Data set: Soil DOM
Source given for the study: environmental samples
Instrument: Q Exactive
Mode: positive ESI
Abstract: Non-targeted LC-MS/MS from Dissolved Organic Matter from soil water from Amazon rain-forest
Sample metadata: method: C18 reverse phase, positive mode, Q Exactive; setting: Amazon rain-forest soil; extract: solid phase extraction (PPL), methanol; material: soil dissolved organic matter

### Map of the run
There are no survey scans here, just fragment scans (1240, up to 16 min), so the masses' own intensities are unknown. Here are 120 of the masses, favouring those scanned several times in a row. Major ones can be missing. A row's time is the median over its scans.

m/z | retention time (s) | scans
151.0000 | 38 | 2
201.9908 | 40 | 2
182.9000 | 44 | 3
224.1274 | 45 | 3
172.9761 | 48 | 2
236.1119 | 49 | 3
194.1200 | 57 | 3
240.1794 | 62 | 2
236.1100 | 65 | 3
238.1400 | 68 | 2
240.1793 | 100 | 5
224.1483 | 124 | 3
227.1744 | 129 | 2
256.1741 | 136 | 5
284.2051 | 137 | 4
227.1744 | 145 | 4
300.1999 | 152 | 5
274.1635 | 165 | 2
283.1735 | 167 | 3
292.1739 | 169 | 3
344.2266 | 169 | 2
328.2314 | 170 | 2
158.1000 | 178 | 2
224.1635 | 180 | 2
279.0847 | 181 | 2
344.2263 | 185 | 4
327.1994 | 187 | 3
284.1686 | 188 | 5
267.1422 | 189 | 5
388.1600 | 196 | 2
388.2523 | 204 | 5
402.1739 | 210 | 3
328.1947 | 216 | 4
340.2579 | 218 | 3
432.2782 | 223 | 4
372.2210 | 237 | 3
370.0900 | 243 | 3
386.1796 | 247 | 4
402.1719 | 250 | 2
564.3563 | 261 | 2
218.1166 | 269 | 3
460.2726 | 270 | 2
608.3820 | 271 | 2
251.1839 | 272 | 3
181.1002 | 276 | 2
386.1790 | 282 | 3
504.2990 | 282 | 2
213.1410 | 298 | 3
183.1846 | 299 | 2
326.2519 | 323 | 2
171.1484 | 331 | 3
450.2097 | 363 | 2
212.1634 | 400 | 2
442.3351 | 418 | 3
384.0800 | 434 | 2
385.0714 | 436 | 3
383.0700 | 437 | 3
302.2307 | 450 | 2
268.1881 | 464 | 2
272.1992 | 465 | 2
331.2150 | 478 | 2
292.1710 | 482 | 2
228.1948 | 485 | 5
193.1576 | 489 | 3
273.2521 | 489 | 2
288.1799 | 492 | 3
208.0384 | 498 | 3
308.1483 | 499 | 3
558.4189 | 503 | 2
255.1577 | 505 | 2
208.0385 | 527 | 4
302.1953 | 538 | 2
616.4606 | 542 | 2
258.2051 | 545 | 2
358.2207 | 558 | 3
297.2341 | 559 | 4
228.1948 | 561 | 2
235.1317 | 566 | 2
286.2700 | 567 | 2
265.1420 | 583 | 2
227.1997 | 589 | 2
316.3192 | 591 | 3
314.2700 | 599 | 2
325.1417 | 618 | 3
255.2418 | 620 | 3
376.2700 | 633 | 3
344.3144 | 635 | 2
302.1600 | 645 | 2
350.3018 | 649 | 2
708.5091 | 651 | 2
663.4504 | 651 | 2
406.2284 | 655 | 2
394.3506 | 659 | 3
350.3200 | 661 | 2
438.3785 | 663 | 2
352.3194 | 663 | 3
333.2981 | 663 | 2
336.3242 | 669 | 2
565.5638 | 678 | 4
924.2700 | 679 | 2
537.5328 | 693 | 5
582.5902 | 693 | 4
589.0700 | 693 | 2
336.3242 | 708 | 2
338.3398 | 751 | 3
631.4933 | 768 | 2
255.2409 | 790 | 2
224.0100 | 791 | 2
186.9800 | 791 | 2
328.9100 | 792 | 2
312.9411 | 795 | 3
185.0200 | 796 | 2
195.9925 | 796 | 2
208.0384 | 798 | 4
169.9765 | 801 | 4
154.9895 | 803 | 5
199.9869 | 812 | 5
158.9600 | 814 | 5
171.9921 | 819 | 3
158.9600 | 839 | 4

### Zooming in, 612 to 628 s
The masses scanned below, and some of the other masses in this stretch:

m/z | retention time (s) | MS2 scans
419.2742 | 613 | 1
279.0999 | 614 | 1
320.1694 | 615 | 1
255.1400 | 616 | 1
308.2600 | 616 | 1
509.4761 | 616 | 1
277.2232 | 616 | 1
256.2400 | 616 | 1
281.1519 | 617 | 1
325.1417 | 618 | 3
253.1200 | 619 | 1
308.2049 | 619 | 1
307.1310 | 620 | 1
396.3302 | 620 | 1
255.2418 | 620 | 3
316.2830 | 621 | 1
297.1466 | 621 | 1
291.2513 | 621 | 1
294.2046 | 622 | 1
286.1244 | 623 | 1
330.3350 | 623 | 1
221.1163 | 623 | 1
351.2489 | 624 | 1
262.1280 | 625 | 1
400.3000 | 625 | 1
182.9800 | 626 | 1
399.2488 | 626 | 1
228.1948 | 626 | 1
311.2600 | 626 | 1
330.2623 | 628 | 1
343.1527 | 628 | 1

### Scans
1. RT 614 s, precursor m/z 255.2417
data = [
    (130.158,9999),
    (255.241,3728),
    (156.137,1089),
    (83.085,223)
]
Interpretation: C15H31N2O+; most likely C15H30N2O as [M+H]+. No structure assigned. Likely class: Organic carbonic acids and derivatives.
Ranked candidates for C15H30N2O [M+H]+:
- 1,1-dibutyl-3-cyclohexylurea, CCCCN(CCCC)C(=O)NC1CCCCC1: 0.25
- 3-cyclohexyl-1,1-bis(2-methylpropyl)urea, CC(C)CN(CC(C)C)C(=O)NC1CCCCC1: 0.17
- something else: 0.58
Peak assignments:
- 255.241: C15H31N2O+ precursor
- 156.137: C9H18NO+ (C6H13N lost)
- 130.158: C8H20N+ (C7H11NO lost)

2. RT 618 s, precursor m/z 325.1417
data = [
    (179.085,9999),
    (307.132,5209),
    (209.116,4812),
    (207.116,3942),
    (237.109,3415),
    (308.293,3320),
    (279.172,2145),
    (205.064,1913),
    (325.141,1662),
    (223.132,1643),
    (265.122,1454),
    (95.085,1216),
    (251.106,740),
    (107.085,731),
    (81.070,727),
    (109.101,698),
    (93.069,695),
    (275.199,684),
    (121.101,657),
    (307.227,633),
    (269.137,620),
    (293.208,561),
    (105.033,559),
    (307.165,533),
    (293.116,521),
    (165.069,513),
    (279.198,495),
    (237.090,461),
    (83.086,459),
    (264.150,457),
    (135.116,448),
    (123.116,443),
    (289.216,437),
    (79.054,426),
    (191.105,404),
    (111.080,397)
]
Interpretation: Ion formula C20H21O4+; adduct and structure open.
Peak assignments:
- 325.141: C20H21O4+ precursor
- 307.132: C20H19O3+ (H2O lost)
- 293.116: C19H17O3+ (CH4O lost)
- 265.122: C18H17O2+ (C2H4O2 lost)
- 251.106: C17H15O2+ (C3H6O2 lost)
- 237.090: C16H13O2+ (C4H8O2 lost)
- 209.116: C12H17O3+ (C8H4O lost)
- 207.116: C16H15+ (C4H6O4 lost)
- 205.064: C15H9O+ (C5H12O3 lost)
- 191.105: C12H15O2+ (C8H6O2 lost)
- 179.085: C14H11+ (C6H10O4 lost)
- 165.069: C13H9+ (C7H12O4 lost)
- 135.116: C10H15+ (C10H6O4 lost)
- 123.116: C9H15+
- 121.101: C9H13+
- 109.101: C8H13+
- 107.085: C8H11+
- 105.033: C7H5O+
- 95.085: C7H11+
- 93.069: C7H9+
- 83.086: C6H11+
- 81.070: C6H9+
- 79.054: C6H7+

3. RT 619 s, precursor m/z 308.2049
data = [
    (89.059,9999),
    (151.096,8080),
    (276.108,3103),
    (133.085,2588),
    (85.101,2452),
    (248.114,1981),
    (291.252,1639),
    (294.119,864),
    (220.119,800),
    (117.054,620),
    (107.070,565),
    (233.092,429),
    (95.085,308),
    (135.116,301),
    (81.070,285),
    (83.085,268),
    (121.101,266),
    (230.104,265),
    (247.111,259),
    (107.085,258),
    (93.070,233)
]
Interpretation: Fragments with one fitting formula: 151.096 C6H15O4+, 133.085 C6H13O3+, 117.054 C5H9O3+, 107.070 C4H11O3+, 89.059 C4H9O2+, 85.101 C6H13+. Possible markers: 133.085 (polyethylene glycol unit), 89.059 (polyethylene glycol unit). No confident formula. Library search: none.

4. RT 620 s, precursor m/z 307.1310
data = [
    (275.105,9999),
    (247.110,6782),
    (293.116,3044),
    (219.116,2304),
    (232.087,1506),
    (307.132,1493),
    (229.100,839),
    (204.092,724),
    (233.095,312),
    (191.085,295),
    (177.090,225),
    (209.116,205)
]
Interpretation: Ion formula probably C20H19O3+.
Peak assignments:
- 307.132: C20H19O3+ precursor
- 293.116: C19H17O3+ (CH2 lost)
- 275.105: C19H15O2+ (CH4O lost)
- 247.110: C18H15O+ (C2H4O2 lost)
- 232.087: C17H12O+•
- 229.100: C18H13+ (C2H6O3 lost)
- 219.116: C17H15+ (C3H4O3 lost)

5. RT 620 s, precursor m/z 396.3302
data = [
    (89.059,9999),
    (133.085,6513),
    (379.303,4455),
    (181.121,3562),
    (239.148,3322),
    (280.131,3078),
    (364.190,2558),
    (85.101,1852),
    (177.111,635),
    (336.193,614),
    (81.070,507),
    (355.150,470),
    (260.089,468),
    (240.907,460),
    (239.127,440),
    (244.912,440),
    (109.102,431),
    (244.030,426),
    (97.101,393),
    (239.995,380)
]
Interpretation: Tentatively 2-[2-[2-[2-(2-decoxyethoxy)ethoxy]ethoxy]ethoxy]ethanol, CCCCCCCCCCOCCOCCOCCOCCOCCO or a related isomer (C20H42O6, [M+NH4]+).
Peak assignments:
- 379.303: C20H43O6+ (NH3 lost)
- 239.148: C10H23O6+ (C10H23N lost)
- 181.121: C11H17O2+
- 177.111: C8H17O4+
- 133.085: C6H13O3+
- 89.059: C4H9O2+
- 85.101: C6H13+
- 81.070: C6H9+

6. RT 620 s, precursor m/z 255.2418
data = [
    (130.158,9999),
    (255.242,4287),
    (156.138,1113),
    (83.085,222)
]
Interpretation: C15H31N2O+; most likely C15H30N2O as [M+H]+. No structure assigned.
Ranked candidates for C15H30N2O [M+H]+:
- 1,1-dibutyl-3-cyclohexylurea, CCCCN(CCCC)C(=O)NC1CCCCC1: 0.25
- 3-cyclohexyl-1,1-bis(2-methylpropyl)urea, CC(C)CN(CC(C)C)C(=O)NC1CCCCC1: 0.17
- something else: 0.58
Peak assignments:
- 255.242: C15H31N2O+ precursor
- 156.138: C9H18NO+ (C6H13N lost)
- 130.158: C8H20N+ (C7H11NO lost)

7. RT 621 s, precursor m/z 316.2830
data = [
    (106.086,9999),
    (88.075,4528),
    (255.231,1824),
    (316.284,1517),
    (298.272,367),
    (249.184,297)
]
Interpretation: [M+H]+ of C18H37NO3; probably N,N-bis(2-hydroxyethyl)tetradecanamide, CCCCCCCCCCCCCC(=O)N(CCO)CCO or a near isomer.
Peak assignments:
- 316.284: C18H38NO3+ precursor
- 255.231: C16H31O2+ (C2H7NO lost)
- 106.086: C4H12NO2+
- 88.075: C4H10NO+

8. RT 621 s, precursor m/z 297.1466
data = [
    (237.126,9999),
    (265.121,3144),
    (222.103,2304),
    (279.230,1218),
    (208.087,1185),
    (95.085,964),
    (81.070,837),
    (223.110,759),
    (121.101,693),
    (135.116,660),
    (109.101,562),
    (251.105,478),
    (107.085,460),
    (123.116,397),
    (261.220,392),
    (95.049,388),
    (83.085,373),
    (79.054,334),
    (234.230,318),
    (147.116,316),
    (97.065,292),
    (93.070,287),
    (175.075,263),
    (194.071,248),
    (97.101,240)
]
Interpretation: Ion formula C19H21O3+; adduct and structure open.
Peak assignments:
- 265.121: C18H17O2+ (CH4O lost)
- 251.105: C17H15O2+ (C2H6O lost)
- 237.126: C17H17O+ (C2H4O2 lost)
- 223.110: C16H15O+ (C3H6O2 lost)
- 222.103: C16H14O+•
- 208.087: C15H12O+•
- 135.116: C10H15+ (C9H6O3 lost)
- 121.101: C9H13+ (C10H8O3 lost)
- 109.101: C8H13+ (C11H8O3 lost)
- 107.085: C8H11+ (C11H10O3 lost)
- 95.085: C7H11+
- 81.070: C6H9+

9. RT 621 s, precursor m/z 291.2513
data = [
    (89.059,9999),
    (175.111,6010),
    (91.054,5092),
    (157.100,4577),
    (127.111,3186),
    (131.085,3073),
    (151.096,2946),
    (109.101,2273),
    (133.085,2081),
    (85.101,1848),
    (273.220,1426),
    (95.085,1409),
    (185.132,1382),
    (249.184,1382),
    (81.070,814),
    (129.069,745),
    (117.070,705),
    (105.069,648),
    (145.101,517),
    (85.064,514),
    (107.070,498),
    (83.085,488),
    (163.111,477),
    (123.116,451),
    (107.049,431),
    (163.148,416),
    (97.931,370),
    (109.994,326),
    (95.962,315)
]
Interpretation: C16H35O4+; most likely C16H34O4 as [M+H]+. No structure assigned. This scan alone may not settle the call.
Peak assignments:
- 151.096: C6H15O4+ (C10H20 lost)
- 127.111: C8H15O+
- 123.116: C9H15+
- 109.101: C8H13+
- 107.070: C4H11O3+ (C12H24O lost)
- 105.069: C8H9+
- 95.085: C7H11+
- 91.054: C7H7+
- 85.101: C6H13+
- 85.064: C5H9O+
- 83.085: C6H11+
- 81.070: C6H9+

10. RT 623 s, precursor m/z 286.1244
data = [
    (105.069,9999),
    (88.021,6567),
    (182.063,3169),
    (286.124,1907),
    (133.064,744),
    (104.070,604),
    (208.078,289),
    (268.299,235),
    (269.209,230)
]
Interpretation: C17H20NOS+; most likely C17H19NOS as [M+H]+. No structure assigned.
Ranked candidates for C17H19NOS [M+H]+:
- CC(c1ccccc1)c1ccc(OC(=S)N(C)C)cc1 (in silico): 0.10
- something else: 0.90
Peak assignments:
- 286.124: C17H20NOS+ precursor
- 182.063: C9H12NOS+ (C8H8 lost)
- 133.064: C9H9O+ (C8H11NS lost)
- 105.069: C8H9+ (C9H11NOS lost)
- 88.021: C3H6NS+ (C14H14O lost)

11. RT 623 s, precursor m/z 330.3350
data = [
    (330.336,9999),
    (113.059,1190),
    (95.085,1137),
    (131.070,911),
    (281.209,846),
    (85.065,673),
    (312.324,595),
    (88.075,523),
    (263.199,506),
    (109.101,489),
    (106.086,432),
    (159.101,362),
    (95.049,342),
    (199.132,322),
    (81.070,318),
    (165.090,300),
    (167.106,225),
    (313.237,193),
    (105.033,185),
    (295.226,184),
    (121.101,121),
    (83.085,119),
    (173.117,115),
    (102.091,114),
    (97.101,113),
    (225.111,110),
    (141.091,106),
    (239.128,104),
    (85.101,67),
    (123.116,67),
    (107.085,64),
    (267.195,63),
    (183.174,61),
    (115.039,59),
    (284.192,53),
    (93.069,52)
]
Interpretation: Ion formula C20H44NO2+; adduct and structure open.

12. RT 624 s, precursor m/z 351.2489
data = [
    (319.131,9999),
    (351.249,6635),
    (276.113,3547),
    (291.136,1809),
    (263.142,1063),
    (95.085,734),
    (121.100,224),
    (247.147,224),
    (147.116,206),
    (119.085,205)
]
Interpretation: Ion formula probably C19H36NaO4+. This ion alone may not settle the call. Much of the strong signal is not assigned to this ion.

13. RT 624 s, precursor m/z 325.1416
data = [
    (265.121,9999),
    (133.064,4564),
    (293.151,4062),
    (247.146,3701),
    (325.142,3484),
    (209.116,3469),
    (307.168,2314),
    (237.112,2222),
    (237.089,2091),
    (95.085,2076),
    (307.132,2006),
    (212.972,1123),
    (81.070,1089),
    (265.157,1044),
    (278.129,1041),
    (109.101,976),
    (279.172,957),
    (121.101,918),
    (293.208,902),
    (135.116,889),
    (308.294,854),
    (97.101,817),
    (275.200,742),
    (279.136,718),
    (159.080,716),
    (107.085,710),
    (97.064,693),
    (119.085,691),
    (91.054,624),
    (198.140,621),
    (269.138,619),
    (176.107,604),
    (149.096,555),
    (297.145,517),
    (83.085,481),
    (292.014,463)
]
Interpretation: Ion formula C20H21O4+; adduct and structure open.
Peak assignments:
- 325.142: C20H21O4+ precursor
- 307.132: C20H19O3+ (H2O lost)
- 279.136: C19H19O2+ (CH2O2 lost)
- 278.129: C19H18O2+•
- 265.121: C18H17O2+ (C2H4O2 lost)
- 237.112: C13H17O4+ (C7H4 lost)
- 237.089: C16H13O2+ (C4H8O2 lost)
- 209.116: C12H17O3+ (C8H4O lost)
- 159.080: C11H11O+ (C9H10O3 lost)
- 149.096: C10H13O+ (C10H8O3 lost)
- 135.116: C10H15+ (C10H6O4 lost)
- 133.064: C9H9O+ (C11H12O3 lost)
- 121.101: C9H13+
- 119.085: C9H11+
- 109.101: C8H13+
- 107.085: C8H11+
- 97.101: C7H13+
- 97.064: C6H9O+
- 95.085: C7H11+
- 91.054: C7H7+
- 83.085: C6H11+
- 81.070: C6H9+

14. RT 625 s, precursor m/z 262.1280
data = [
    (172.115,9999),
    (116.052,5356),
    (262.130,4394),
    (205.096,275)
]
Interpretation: Ion formula probably C12H24NOS2+.
Ranked candidates for C12H23NOS2 [M+H]+:
- CCCCN(CCCC)C(=S)SCC(C)=O (in silico): 0.11
- something else: 0.89
Peak assignments:
- 262.130: C12H24NOS2+ precursor
- 172.115: C9H18NS+ (C3H6OS lost)
- 116.052: C5H10NS+ (C7H14OS lost)

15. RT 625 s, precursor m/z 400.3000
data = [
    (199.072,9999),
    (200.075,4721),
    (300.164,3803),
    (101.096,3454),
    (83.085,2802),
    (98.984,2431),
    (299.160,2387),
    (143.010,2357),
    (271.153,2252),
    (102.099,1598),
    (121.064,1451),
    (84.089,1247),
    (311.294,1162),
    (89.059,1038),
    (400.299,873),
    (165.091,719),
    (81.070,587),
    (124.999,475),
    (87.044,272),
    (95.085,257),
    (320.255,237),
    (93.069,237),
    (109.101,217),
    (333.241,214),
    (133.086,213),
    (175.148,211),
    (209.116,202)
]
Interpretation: Fragments with one fitting formula: 165.091 C10H13O2+, 121.064 C8H9O+, 101.096 C6H13O+, 89.059 C4H9O2+, 83.085 C6H11+, 81.070 C6H9+. No confident formula. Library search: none.

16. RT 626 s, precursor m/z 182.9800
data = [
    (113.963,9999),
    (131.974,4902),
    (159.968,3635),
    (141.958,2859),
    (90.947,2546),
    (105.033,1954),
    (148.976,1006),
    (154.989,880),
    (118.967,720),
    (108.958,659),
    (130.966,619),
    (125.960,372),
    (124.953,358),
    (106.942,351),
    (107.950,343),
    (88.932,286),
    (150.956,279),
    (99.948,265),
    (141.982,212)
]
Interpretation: Likely inorganic or metal-containing ion.

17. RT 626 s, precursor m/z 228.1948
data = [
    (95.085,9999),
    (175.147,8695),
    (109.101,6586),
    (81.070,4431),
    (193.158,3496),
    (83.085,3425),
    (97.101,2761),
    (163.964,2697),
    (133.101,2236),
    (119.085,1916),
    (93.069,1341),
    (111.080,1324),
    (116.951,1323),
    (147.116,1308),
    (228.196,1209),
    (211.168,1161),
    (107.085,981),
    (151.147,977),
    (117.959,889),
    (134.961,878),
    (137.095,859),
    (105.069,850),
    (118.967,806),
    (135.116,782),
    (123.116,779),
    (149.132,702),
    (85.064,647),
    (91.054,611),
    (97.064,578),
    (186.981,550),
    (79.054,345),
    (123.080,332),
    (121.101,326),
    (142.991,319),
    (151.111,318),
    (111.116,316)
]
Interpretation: Ion formula C13H26NO2+; adduct and structure open.
Peak assignments:
- 228.196: C13H26NO2+ precursor
- 211.168: C13H23O2+ (NH3 lost)
- 193.158: C13H21O+ (H2O + NH3 lost)
- 175.147: C13H19+ (2 H2O + NH3 lost)
- 151.147: C11H19+ (C2H7NO2 lost)
- 149.132: C11H17+
- 147.116: C11H15+
- 135.116: C10H15+
- 133.101: C10H13+
- 123.116: C9H15+ (C4H11NO2 lost)
- 119.085: C9H11+
- 111.080: C7H11O+ (C6H15NO lost)
- 109.101: C8H13+ (C5H13NO2 lost)
- 107.085: C8H11+
- 105.069: C8H9+
- 97.101: C7H13+ (C6H13NO2 lost)
- 97.064: C6H9O+ (C7H17NO lost)
- 95.085: C7H11+ (C6H15NO2 lost)
- 93.069: C7H9+
- 91.054: C7H7+
- 85.064: C5H9O+ (C8H17NO lost)
- 83.085: C6H11+ (C7H15NO2 lost)
- 81.070: C6H9+ (C7H17NO2 lost)

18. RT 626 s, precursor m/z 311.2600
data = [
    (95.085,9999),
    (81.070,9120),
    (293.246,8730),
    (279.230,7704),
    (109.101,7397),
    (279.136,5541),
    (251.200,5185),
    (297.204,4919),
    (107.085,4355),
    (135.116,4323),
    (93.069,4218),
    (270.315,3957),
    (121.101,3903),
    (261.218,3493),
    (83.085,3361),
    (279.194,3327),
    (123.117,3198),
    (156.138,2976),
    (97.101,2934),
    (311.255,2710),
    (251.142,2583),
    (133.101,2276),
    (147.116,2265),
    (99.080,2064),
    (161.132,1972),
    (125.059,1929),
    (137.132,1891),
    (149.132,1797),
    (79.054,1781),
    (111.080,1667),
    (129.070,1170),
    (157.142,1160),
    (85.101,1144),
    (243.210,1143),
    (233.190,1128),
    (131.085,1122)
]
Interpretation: Fragments with one fitting formula: 111.080 C7H11O+, 109.101 C8H13+, 107.085 C8H11+, 99.080 C6H11O+, 97.101 C7H13+, 95.085 C7H11+, 93.069 C7H9+, 85.101 C6H13+, 83.085 C6H11+, 81.070 C6H9+, 79.054 C6H7+. No confident formula. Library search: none.

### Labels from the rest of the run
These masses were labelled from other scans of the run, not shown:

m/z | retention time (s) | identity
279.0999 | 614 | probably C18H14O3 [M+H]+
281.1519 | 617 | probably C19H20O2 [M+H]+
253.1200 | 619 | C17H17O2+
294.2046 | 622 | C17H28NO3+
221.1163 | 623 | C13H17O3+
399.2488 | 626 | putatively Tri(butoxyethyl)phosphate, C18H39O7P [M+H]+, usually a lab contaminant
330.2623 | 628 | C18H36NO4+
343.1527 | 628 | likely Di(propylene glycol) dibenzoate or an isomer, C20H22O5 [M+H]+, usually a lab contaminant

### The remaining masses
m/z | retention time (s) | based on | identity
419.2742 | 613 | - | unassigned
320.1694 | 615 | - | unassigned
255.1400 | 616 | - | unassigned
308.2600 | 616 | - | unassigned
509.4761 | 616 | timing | probably [2M+H]+ of the molecule that gives 255.2418 (C15H30N2O)
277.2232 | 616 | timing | probably [M+Na]+ of the molecule that gives 255.2418 (C15H30N2O)
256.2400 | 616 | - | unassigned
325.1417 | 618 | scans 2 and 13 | C20H21O4+
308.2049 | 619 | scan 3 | unassigned
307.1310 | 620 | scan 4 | tentatively C20H19O3+
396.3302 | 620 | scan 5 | tentatively 2-[2-[2-[2-(2-decoxyethoxy)ethoxy]ethoxy]ethoxy]ethanol or an isomer, C20H42O6 [M+NH4]+, usually a lab contaminant
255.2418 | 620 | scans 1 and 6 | probably C15H30N2O [M+H]+
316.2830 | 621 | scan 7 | likely N,N-bis(2-hydroxyethyl)tetradecanamide or an isomer, C18H37NO3 [M+H]+, usually a lab contaminant
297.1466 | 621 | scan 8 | C19H21O3+
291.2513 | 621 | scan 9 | probably C16H34O4 [M+H]+
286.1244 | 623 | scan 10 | probably C17H19NOS [M+H]+
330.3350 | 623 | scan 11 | probably C20H44NO2+
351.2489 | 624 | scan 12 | tentatively C19H36NaO4+ (the spectrum may be mixed)
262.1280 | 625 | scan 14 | tentatively C12H24NOS2+
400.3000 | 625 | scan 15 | unassigned
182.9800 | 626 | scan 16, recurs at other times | probably an inorganic or metal-containing ion (perhaps background, or a peak's tail)
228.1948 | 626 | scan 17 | C13H26NO2+
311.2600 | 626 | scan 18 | unassigned

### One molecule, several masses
- At 620 s, 3 masses probably come from one molecule, C15H30N2O: 255.2418 [M+H]+, 277.2232 [M+Na]+ and 509.4761 [2M+H]+.